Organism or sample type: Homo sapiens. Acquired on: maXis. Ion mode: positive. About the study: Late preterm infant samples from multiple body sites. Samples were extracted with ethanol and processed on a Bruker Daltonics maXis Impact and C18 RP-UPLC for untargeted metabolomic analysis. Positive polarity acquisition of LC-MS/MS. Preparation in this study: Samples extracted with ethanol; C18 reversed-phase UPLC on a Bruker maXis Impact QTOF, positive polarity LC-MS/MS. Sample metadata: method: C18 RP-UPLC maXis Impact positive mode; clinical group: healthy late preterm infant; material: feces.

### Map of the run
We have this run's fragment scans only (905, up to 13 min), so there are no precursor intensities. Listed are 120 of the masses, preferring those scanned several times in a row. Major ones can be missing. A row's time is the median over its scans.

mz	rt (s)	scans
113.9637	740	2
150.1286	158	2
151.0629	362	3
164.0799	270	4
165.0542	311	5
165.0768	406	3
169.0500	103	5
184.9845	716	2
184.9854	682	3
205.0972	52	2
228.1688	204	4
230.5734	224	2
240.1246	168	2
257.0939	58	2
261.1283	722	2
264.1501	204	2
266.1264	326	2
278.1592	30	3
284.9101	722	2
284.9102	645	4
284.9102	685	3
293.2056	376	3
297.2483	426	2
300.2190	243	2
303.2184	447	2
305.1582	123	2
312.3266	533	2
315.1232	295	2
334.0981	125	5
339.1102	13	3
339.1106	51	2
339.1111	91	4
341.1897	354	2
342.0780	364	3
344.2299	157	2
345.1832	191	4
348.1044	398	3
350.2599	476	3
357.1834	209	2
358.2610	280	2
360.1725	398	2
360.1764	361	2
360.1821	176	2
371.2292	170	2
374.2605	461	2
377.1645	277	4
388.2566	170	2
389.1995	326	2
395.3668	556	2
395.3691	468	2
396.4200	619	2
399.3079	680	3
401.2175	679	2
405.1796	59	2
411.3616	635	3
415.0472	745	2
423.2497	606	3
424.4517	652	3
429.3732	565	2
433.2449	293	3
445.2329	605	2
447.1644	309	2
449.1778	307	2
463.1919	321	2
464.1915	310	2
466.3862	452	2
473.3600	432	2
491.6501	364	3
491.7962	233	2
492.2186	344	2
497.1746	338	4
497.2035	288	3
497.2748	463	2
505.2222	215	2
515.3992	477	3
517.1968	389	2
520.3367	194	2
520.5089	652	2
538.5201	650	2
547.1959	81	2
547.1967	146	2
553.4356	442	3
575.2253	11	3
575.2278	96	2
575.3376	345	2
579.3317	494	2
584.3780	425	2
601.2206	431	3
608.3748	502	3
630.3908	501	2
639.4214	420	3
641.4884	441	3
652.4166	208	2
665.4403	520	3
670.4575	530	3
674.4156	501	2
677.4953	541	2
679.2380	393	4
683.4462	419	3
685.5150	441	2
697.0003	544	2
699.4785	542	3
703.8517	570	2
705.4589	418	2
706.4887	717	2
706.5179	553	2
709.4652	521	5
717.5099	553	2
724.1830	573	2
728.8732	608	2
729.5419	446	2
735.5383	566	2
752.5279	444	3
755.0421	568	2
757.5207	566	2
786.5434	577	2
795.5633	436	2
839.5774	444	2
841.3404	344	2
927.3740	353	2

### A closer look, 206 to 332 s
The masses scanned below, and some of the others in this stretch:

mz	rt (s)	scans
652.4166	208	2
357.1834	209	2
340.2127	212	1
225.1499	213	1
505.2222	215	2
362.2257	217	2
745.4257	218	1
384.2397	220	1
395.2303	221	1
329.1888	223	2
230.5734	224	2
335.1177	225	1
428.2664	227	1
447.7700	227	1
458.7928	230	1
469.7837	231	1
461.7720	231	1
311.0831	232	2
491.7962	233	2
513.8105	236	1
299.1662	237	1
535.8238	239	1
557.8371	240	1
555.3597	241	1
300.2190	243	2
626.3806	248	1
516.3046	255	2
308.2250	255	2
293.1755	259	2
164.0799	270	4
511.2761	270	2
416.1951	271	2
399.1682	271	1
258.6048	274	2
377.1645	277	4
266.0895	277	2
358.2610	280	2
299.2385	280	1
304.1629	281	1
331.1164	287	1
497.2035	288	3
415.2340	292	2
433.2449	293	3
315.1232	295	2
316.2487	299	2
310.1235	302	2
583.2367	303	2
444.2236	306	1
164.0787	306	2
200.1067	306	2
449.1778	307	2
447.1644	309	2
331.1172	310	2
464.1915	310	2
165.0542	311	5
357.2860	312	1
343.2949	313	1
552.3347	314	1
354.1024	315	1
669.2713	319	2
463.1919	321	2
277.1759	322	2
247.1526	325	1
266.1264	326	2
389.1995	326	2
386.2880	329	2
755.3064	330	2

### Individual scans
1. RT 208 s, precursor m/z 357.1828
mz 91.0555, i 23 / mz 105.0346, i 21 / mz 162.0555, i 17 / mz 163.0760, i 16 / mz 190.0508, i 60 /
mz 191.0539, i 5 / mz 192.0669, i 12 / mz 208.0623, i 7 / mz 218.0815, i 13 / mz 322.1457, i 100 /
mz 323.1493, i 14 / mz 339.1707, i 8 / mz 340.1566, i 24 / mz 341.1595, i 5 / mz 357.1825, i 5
Ion C20H25N2O4+, likely [M+H]+ of C20H24N2O4; structure open. Estimated probability 0.94.
Peak assignments: 91.0555 C7H7+; 105.0346 C7H5O+; 162.0555 C9H8NO2+; 163.0760 C10H11O2+; 190.0508 C10H8NO3+; 192.0669 C10H10NO3+; 208.0623 C10H10NO4+; 218.0815 C12H12NO3+; 322.1457 C20H20NO3+ (H2O + NH3 lost); 339.1707 C20H23N2O3+ (H2O lost); 340.1566 C20H22NO4+ (NH3 lost)

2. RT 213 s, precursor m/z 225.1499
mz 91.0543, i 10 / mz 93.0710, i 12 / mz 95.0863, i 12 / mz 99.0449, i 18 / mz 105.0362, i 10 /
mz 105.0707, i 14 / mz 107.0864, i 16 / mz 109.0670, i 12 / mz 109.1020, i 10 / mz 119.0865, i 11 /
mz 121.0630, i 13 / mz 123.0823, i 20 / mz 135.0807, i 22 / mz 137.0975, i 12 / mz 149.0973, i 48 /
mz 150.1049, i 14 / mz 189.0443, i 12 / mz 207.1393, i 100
Ion formula C13H21O3+; adduct and structure open. A better scan would help confirm this. Estimated probability 0.98.
Peak assignments: 91.0543 C7H7+; 93.0710 C7H9+; 95.0863 C7H11+; 99.0449 C5H7O2+; 105.0707 C8H9+; 107.0864 C8H11+; 109.0670 C7H9O+; 109.1020 C8H13+; 119.0865 C9H11+; 123.0823 C8H11O+; 135.0807 C9H11O+ (C4H10O2 lost); 137.0975 C9H13O+ (C4H8O2 lost); 149.0973 C10H13O+ (C3H8O2 lost); 207.1393 C13H19O2+ (H2O lost)

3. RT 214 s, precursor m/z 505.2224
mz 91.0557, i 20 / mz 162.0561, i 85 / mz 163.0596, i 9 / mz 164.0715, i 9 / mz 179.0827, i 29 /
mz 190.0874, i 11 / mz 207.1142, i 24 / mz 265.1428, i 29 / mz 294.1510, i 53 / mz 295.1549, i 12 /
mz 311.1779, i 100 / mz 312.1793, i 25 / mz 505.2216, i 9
Ion C25H33N2O9+, likely [M+H]+ of C25H32N2O9; structure open. A better scan would help confirm this. Estimated probability 0.74.
Peak assignments: 91.0557 C7H7+; 162.0561 C9H8NO2+; 164.0715 C9H10NO2+; 179.0827 C9H11N2O2+; 190.0874 C11H12NO2+; 207.1142 C11H15N2O2+; 294.1510 C19H20NO2+; 505.2216 C25H33N2O9+ precursor
Ranked candidates for C25H32N2O9 [M+H]+: CC(CCc1ccccc1)NCC(OC1OC(C(=O)O)C(O)C(O)C1O)c1ccc(O)c(C(N)=O)c1 0.38; none of these 0.62

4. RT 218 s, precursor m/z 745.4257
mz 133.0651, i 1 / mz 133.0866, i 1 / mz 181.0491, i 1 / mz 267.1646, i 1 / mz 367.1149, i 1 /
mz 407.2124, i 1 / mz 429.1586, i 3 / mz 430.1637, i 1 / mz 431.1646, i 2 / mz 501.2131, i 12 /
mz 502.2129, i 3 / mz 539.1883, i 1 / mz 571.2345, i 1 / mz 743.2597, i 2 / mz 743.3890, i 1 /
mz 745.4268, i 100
[M+Na]+ of C32H66O17; best candidate, uncertain: HO-PEG16-OH, OCCOCCOCCOCCOCCOCCOCCOCCOCCOCCOCCOCCOCCOCCOCCOCCO. Another ion of the same compound would help confirm this. Estimated probability 0.70.
Peak assignments: 133.0651 C9H9O+; 133.0866 C6H13O3+; 407.2124 C22H31O7+; 429.1586 C14H30NaO13+; 501.2131 C18H38NaO14+; 745.4268 C32H66NaO17+ precursor

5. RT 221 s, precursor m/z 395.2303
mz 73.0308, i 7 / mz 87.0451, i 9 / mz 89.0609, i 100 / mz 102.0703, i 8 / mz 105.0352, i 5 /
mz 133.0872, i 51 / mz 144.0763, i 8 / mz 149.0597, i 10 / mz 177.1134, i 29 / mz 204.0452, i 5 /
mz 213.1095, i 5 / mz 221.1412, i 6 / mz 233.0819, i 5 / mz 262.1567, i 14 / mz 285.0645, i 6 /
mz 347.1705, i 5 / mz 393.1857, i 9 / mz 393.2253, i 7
By mass alone: 89.0609 C4H9O2+, 87.0451 C4H7O2+. Often a marker: 89.0609 (polyethylene glycol unit); isomers are possible.

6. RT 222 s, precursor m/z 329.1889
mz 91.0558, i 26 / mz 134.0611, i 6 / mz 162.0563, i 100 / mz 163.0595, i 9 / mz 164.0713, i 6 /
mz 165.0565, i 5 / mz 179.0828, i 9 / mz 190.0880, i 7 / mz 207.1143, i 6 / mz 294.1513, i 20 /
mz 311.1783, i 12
[M+H]+, C19H24N2O3, CC(CCc1ccccc1)NCC(O)c1ccc(O)c(C(N)=O)c1, labetalol [level 2] Regioisomers cannot be ruled out by MS2.
Peak assignments: 91.0558 C7H7+ benzyl/tropylium; 134.0611 C8H8NO+; 162.0563 C9H8NO2+; 164.0713 C9H10NO2+; 165.0565 C9H9O3+; 179.0828 C9H11N2O2+; 190.0880 C11H12NO2+; 207.1143 C11H15N2O2+; 294.1513 C19H20NO2+ (H2O + NH3 lost); 311.1783 C19H23N2O2+ (H2O lost)

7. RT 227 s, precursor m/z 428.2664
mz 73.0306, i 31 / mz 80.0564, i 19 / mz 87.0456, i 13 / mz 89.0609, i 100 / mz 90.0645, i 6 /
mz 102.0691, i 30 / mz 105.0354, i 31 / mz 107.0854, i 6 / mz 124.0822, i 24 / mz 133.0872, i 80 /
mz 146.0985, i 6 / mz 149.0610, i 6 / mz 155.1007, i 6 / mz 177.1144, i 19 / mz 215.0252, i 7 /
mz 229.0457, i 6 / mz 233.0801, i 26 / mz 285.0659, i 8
By mass alone: 89.0609 C4H9O2+, 87.0456 C4H7O2+. Often a marker: 89.0609 (polyethylene glycol unit); isomers are possible.

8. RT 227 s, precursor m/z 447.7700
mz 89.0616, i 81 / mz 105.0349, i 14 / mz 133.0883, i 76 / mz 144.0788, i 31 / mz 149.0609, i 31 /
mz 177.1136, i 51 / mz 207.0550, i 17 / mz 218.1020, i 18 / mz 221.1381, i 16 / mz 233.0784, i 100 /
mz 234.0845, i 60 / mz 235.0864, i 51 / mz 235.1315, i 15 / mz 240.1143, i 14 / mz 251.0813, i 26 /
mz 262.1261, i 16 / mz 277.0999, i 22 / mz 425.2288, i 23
By mass alone: 89.0616 C4H9O2+. Often a marker: 89.0616 (polyethylene glycol unit); isomers are possible.

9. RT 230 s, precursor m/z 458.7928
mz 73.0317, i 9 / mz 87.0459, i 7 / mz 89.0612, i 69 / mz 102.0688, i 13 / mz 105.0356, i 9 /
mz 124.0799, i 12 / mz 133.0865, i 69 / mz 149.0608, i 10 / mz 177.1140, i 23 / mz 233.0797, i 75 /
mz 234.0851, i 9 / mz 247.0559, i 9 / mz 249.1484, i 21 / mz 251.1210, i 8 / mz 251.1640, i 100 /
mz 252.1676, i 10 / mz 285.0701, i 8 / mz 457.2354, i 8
By mass alone: 89.0612 C4H9O2+, 87.0459 C4H7O2+. Often a marker: 89.0612 (polyethylene glycol unit); isomers are possible.

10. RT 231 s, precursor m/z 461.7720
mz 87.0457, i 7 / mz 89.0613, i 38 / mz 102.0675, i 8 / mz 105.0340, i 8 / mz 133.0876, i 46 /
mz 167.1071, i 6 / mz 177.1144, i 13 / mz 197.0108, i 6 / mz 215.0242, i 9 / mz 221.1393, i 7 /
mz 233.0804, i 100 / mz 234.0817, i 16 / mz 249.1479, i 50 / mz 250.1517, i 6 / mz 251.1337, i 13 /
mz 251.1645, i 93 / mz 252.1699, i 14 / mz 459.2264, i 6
By mass alone: 89.0613 C4H9O2+, 87.0457 C4H7O2+. Often a marker: 89.0613 (polyethylene glycol unit); isomers are possible.

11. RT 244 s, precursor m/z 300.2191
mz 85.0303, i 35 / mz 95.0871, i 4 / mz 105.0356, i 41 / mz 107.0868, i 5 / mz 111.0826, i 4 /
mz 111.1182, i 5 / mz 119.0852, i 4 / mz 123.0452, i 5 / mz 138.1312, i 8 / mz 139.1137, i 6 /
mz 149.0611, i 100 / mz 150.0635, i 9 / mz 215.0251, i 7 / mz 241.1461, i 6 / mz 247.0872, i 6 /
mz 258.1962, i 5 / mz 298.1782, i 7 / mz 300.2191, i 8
Ion formula C16H30NO4+; adduct and structure open. Estimated probability 0.98.
Peak assignments: 85.0303 C4H5O2+; 95.0871 C7H11+; 105.0356 C7H5O+; 107.0868 C8H11+; 111.0826 C7H11O+; 111.1182 C8H15+; 119.0852 C9H11+; 123.0452 C7H7O2+; 139.1137 C9H15O+; 149.0611 C9H9O2+; 241.1461 C13H21O4+ (C3H9N lost); 300.2191 C16H30NO4+ precursor

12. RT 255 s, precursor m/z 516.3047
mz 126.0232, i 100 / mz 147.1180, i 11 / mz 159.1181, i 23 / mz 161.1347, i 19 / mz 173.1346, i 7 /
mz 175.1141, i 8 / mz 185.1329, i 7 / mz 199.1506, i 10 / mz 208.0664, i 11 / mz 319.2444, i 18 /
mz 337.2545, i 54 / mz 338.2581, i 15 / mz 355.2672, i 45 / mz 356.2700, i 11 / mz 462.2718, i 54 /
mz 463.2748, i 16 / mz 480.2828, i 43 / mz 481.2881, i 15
Ion C26H46NO7S+, likely [M+H]+ of C26H45NO7S; structure open. Estimated probability 0.97.
Peak assignments: 126.0232 C2H8NO3S+; 147.1180 C11H15+; 159.1181 C12H15+; 185.1329 C14H17+; 208.0664 C7H14NO4S+; 462.2718 C26H40NO4S+ (3 H2O lost); 480.2828 C26H42NO5S+ (2 H2O lost)

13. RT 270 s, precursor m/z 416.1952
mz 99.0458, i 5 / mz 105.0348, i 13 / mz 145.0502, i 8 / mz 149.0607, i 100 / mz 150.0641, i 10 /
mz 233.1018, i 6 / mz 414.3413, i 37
Ion C19H30NO9+, likely [M+NH4]+ of C19H26O9; structure open. Estimated probability 0.94. Likely class: Benzene and substituted derivatives.
Peak assignments: 99.0458 C5H7O2+; 105.0348 C7H5O+; 145.0502 C6H9O4+; 149.0607 C9H9O2+; 233.1018 C10H17O6+
Ranked candidates for C19H26O9 [M+NH4]+: O=C(CCC(=O)OCCOCCOC(=O)c1ccccc1)OCCOCCO (in silico) 0.21; none of these 0.79

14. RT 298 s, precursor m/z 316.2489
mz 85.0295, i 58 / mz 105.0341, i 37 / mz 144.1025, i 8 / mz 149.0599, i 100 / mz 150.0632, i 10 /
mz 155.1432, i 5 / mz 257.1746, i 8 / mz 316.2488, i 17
Level 3: CAR 10:0 | C17H33NO4 | [M+H]+.
Peak assignments: 85.0295 C4H5O2+; 105.0341 C7H5O+; 144.1025 C7H14NO2+; 149.0599 C9H9O2+; 155.1432 C10H19O+; 257.1746 C14H25O4+ (C3H9N lost); 316.2488 C17H34NO4+ precursor

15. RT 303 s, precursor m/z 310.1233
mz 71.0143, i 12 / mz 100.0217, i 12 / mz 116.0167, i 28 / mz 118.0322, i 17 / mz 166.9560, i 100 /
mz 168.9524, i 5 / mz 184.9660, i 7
Ion formula probably C12H25NO4PS+. Estimated probability 0.67.
Peak assignments: 100.0217 C4H6NS+; 116.0167 C4H6NOS+; 118.0322 C4H8NOS+; 166.9560 C3H4O4PS+
Ranked candidates for C12H24NO4PS [M+H]+: CCCCOP(=O)(OCCCC)SC=CC(=O)NC (in silico) 0.13; none of these 0.87

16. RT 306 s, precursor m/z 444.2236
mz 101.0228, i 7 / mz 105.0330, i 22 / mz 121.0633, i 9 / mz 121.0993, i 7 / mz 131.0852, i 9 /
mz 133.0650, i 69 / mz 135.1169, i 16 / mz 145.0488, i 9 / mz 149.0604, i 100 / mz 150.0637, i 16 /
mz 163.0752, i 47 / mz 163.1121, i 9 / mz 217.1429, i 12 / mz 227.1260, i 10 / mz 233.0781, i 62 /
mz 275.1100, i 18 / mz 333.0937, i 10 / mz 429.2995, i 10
Ion C21H34NO9+, likely [M+NH4]+ of C21H30O9; structure open. A better scan would help confirm this. Estimated probability 0.74.
Peak assignments: 101.0228 C4H5O3+; 105.0330 C7H5O+; 121.0633 C8H9O+; 131.0852 C10H11+; 133.0650 C9H9O+; 135.1169 C10H15+; 145.0488 C6H9O4+; 149.0604 C9H9O2+; 163.0752 C10H11O2+; 163.1121 C11H15O+; 217.1429 C11H21O4+; 227.1260 C12H19O4+

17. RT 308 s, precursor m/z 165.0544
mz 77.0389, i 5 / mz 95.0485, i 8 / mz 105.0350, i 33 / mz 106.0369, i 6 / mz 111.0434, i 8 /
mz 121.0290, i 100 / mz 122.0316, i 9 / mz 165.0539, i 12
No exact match. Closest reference: 4-Allylpyrocatechol, C=CCc1ccc(O)c(O)c1 ([M+H]+ 151.0754), shifted by +13.9793 (+O -H2). Ion C9H9O3+, neutral C9H8O3. The formula is firmer than the structure.
Peak assignments: 95.0485 C6H7O+ (C3H2O2 lost); 105.0350 C7H5O+ (C2H4O2 lost); 121.0290 C7H5O2+ (C2H4O lost); 165.0539 C9H9O3+ precursor

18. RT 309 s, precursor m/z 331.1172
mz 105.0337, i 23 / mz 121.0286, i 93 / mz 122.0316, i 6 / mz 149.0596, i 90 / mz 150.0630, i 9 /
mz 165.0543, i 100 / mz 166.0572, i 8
Ion C18H19O6+, likely [M+H]+ of C18H18O6; structure open. Estimated probability 1.00.
Peak assignments: 105.0337 C7H5O+; 121.0286 C7H5O2+; 149.0596 C9H9O2+; 165.0543 C9H9O3+
Ranked candidates for C18H18O6 [M+H]+: O=C(OCCOCCOC(=O)c1ccc(O)cc1)c1ccccc1 (in silico) 0.17; O=C(OCCOCCOC(=O)c1ccccc1O)c1ccccc1 (in silico) 0.06; none of these 0.77

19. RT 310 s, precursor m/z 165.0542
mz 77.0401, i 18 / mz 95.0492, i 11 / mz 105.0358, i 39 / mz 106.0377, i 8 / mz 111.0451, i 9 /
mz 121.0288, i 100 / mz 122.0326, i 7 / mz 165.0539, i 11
Ion formula C9H9O3+; adduct and structure open. Estimated probability 0.99.
Peak assignments: 77.0401 C6H5+ (C3H4O3 lost); 95.0492 C6H7O+ (C3H2O2 lost); 111.0451 C6H7O2+ (C3H2O lost); 121.0288 C7H5O2+ (C2H4O lost); 165.0539 C9H9O3+ precursor

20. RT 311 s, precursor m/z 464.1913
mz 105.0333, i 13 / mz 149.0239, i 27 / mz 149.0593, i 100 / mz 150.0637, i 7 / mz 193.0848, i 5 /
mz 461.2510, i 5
Ion C23H30NO9+, likely [M+NH4]+ of C23H26O9; structure open. Estimated probability 0.96.
Peak assignments: 105.0333 C7H5O+; 149.0239 C8H5O3+; 149.0593 C9H9O2+; 193.0848 C11H13O3+
Ranked candidates for C23H26O9 [M+NH4]+: O=C(OCCOCCOC(=O)c1ccccc1C(=O)OCCOCCO)c1ccccc1 (in silico) 0.23; none of these 0.77

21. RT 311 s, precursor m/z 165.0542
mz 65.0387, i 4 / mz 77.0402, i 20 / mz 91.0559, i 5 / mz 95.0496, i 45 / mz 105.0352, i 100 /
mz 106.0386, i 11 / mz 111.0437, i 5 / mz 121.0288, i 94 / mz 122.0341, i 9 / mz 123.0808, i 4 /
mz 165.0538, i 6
Ion formula C9H9O3+; adduct and structure open. Estimated probability 0.99.
Peak assignments: 65.0387 C5H5+; 77.0402 C6H5+ (C3H4O3 lost); 91.0559 C7H7+ (C2H2O3 lost); 95.0496 C6H7O+ (C3H2O2 lost); 105.0352 C7H5O+ (C2H4O2 lost); 111.0437 C6H7O2+ (C3H2O lost); 121.0288 C7H5O2+ (C2H4O lost); 165.0538 C9H9O3+ precursor

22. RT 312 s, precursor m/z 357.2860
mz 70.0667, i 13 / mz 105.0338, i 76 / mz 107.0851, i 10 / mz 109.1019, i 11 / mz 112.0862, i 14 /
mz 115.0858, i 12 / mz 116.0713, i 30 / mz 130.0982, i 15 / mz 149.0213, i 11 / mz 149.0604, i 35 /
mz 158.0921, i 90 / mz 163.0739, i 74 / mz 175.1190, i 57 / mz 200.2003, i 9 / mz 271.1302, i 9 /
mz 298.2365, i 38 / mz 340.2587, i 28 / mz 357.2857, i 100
Tentatively Arg-C12:0, CCCCCCCCCCCC(=O)NC(CCCNC(=N)N)C(=O)O or a related isomer (C18H36N4O3, [M+H]+). Estimated probability 0.62.
Peak assignments: 70.0667 C4H8N+; 105.0338 C7H5O+; 107.0851 C8H11+; 109.1019 C8H13+; 112.0862 C5H10N3+; 115.0858 C5H11N2O+; 116.0713 C5H10NO2+; 130.0982 C5H12N3O+; 149.0604 C9H9O2+; 158.0921 C6H12N3O2+; 175.1190 C6H15N4O2+; 200.2003 C12H26NO+; 298.2365 C17H32NO3+ (CH5N3 lost); 340.2587 C18H34N3O3+ (NH3 lost)
Ranked candidates for C18H36N4O3 [M+H]+: Arg-C12:0, CCCCCCCCCCCC(=O)NC(CCCNC(=N)N)C(=O)O 0.44; 2-amino-5-[carbamimidoyl(dodecanoyl)amino]pentanoic acid, CCCCCCCCCCCC(=O)N(CCCC(N)C(=O)O)C(=N)N 0.03; none of these 0.53

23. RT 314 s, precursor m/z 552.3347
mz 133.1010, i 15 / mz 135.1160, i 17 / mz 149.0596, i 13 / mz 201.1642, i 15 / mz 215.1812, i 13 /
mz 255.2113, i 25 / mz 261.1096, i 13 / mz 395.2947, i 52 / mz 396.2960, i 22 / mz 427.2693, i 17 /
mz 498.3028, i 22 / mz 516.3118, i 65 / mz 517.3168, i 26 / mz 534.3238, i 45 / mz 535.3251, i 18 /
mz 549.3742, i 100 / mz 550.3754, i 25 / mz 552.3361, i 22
Ion formula probably C30H50NO6S+. A better scan would help confirm this. Estimated probability 0.86.
Peak assignments: 133.1010 C10H13+; 135.1160 C10H15+; 149.0596 C9H9O2+; 201.1642 C15H21+; 255.2113 C19H27+; 427.2693 C27H39O2S+; 498.3028 C30H44NO3S+ (3 H2O lost); 516.3118 C30H46NO4S+ (2 H2O lost); 534.3238 C30H48NO5S+ (H2O lost); 552.3361 C30H50NO6S+ precursor

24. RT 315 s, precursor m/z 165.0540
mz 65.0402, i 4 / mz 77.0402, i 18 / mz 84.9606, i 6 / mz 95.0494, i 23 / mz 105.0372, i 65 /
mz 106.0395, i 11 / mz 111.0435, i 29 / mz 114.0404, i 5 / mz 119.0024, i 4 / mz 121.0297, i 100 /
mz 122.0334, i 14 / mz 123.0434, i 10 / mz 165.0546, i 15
Ion formula C9H9O3+; adduct and structure open. Estimated probability 0.99.
Peak assignments: 65.0402 C5H5+; 77.0402 C6H5+ (C3H4O3 lost); 95.0494 C6H7O+ (C3H2O2 lost); 111.0435 C6H7O2+ (C3H2O lost); 121.0297 C7H5O2+ (C2H4O lost); 123.0434 C7H7O2+ (C2H2O lost); 165.0546 C9H9O3+ precursor

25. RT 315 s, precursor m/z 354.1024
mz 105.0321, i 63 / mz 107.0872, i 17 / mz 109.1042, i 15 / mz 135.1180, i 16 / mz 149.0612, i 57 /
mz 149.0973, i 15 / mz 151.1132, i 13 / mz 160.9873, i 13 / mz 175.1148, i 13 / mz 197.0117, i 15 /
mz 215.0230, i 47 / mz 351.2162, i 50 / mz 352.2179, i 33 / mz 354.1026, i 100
By mass alone: 135.1180 C10H15+, 107.0872 C8H11+.

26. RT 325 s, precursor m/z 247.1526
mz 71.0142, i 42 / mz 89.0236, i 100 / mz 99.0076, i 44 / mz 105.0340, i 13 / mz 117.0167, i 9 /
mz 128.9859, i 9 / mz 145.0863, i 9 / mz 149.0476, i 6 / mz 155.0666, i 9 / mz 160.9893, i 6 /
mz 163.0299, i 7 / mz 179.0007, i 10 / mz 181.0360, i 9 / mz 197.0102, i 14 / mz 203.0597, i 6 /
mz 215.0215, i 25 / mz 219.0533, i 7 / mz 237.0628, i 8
Ion C12H23O5+, likely [M+H]+ of C12H22O5; structure open. A better scan would help confirm this. Estimated probability 0.89.
Peak assignments: 71.0142 C3H3O2+; 89.0236 C3H5O3+; 99.0076 C4H3O3+; 105.0340 C7H5O+; 117.0167 C4H5O4+; 145.0863 C7H13O3+
Ranked candidates for C12H22O5 [M+H]+: dibutyl (s)-malate, CCCCOC(=O)CC(O)C(=O)OCCCC 0.10; none of these 0.90

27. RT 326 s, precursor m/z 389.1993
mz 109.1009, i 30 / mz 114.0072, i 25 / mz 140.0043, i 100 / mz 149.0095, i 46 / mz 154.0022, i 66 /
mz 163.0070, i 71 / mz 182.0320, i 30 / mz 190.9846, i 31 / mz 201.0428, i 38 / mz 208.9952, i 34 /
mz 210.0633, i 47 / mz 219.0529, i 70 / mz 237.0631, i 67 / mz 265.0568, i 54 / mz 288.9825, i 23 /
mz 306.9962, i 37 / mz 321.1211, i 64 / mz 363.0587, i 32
No annotation.

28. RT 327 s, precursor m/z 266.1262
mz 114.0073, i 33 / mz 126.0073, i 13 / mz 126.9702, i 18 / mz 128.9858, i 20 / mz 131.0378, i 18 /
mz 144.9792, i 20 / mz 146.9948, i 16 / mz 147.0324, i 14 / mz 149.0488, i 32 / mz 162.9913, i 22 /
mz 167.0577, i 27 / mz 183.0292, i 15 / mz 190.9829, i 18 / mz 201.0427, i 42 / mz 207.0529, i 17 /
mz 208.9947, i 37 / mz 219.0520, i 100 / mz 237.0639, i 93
Neutral losses: C3H9N to 207.0529.

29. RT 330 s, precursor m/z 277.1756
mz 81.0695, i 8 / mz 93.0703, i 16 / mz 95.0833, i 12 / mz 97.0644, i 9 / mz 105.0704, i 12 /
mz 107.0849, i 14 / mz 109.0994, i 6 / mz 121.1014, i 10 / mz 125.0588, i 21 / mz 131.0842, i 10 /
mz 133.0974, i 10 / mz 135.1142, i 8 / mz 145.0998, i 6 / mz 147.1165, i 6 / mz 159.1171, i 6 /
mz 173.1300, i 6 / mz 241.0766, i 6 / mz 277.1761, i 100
Ion formula probably C15H26NaO3+. A better scan would help confirm this. Estimated probability 0.83.
Peak assignments: 93.0703 C7H9+; 105.0704 C8H9+; 121.1014 C9H13+; 159.1171 C12H15+; 277.1761 C15H26NaO3+ precursor
Ranked candidates for C15H26O3 [M+Na]+: 6-Acetoxydihydrotheaspirane, CC(=O)OC1(C)CCCC(C)(C)C12CCC(C)O2 0.43; none of these 0.57

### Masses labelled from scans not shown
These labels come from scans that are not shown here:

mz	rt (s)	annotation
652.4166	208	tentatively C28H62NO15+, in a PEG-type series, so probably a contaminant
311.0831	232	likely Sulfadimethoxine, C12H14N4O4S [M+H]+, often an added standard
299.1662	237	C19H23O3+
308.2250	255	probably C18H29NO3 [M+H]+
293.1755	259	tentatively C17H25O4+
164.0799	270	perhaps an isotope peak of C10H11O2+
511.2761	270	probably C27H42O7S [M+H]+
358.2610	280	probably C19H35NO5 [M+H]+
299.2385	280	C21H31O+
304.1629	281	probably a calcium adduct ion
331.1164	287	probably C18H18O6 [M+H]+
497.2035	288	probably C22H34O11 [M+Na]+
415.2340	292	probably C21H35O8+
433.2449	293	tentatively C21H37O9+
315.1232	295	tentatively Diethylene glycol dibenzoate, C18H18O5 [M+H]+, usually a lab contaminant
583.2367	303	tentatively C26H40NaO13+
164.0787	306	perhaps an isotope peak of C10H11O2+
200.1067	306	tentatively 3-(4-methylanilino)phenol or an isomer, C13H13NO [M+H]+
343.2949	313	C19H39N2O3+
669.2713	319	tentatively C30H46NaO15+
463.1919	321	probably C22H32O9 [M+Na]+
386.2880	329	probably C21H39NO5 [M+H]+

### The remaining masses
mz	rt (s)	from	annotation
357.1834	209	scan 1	probably C20H24N2O4 [M+H]+
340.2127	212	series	likely an ethoxylated polymer, one of a series 44.026 Da apart in neutral mass
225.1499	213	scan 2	probably C13H21O3+
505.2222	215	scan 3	probably C25H32N2O9 [M+H]+
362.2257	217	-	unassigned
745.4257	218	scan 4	tentatively HO-PEG16-OH, C32H66O17 [M+Na]+, usually a lab contaminant
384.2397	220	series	likely an ethoxylated polymer, one of a series 44.026 Da apart in neutral mass
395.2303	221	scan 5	unassigned
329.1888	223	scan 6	putatively labetalol, C19H24N2O3 [M+H]+
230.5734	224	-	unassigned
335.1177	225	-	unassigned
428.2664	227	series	likely an ethoxylated polymer, one of a series 44.026 Da apart in neutral mass
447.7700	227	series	likely an ethoxylated polymer, one of a series 44.026 Da apart in neutral mass
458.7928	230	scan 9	unassigned
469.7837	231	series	likely an ethoxylated polymer, one of a series 44.026 Da apart in neutral mass
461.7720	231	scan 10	unassigned
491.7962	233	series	likely an ethoxylated polymer, one of a series 44.026 Da apart in neutral mass
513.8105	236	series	likely an ethoxylated polymer, one of a series 44.026 Da apart in neutral mass
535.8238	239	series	likely an ethoxylated polymer, one of a series 44.026 Da apart in neutral mass
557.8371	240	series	likely an ethoxylated polymer, one of a series 44.026 Da apart in neutral mass
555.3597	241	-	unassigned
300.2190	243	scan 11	C16H30NO4+
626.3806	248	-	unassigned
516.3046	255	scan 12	probably C26H45NO7S [M+H]+
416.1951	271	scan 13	probably C19H26O9 [M+NH4]+
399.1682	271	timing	probably [M+H]+ of the molecule that gives 416.1951 (C19H26O9)
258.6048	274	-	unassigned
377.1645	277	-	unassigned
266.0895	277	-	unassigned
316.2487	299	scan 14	CAR 10:0, C17H33NO4 [M+H]+
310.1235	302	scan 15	tentatively C12H25NO4PS+
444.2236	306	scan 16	probably C21H30O9 [M+NH4]+
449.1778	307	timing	probably [M+Na]+ of the molecule that gives 444.2236 (C21H30O9)
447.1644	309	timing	probably [M+H]+ of the molecule that gives 464.1915 (C23H26O9)
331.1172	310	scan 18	probably C18H18O6 [M+H]+
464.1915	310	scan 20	probably C23H26O9 [M+NH4]+
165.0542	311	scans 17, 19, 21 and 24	probably C9H8O3 [M+H]+
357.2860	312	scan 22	tentatively Arg-C12:0 or an isomer, C18H36N4O3 [M+H]+
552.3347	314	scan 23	tentatively C30H50NO6S+
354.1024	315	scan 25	unassigned
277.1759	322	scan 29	tentatively C15H26NaO3+
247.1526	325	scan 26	probably C12H22O5 [M+H]+
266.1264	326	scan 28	unassigned
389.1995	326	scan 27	unassigned
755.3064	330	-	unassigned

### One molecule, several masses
- At 271 s, 2 masses probably come from one molecule, C19H26O9: 416.1951 [M+NH4]+ and 399.1682 [M+H]+.
- At 306 s, 2 masses probably come from one molecule, C21H30O9: 444.2236 [M+NH4]+ and 449.1778 [M+Na]+.
- At 310 s, 2 masses probably come from one molecule, C23H26O9: 464.1915 [M+NH4]+ and 447.1644 [M+H]+.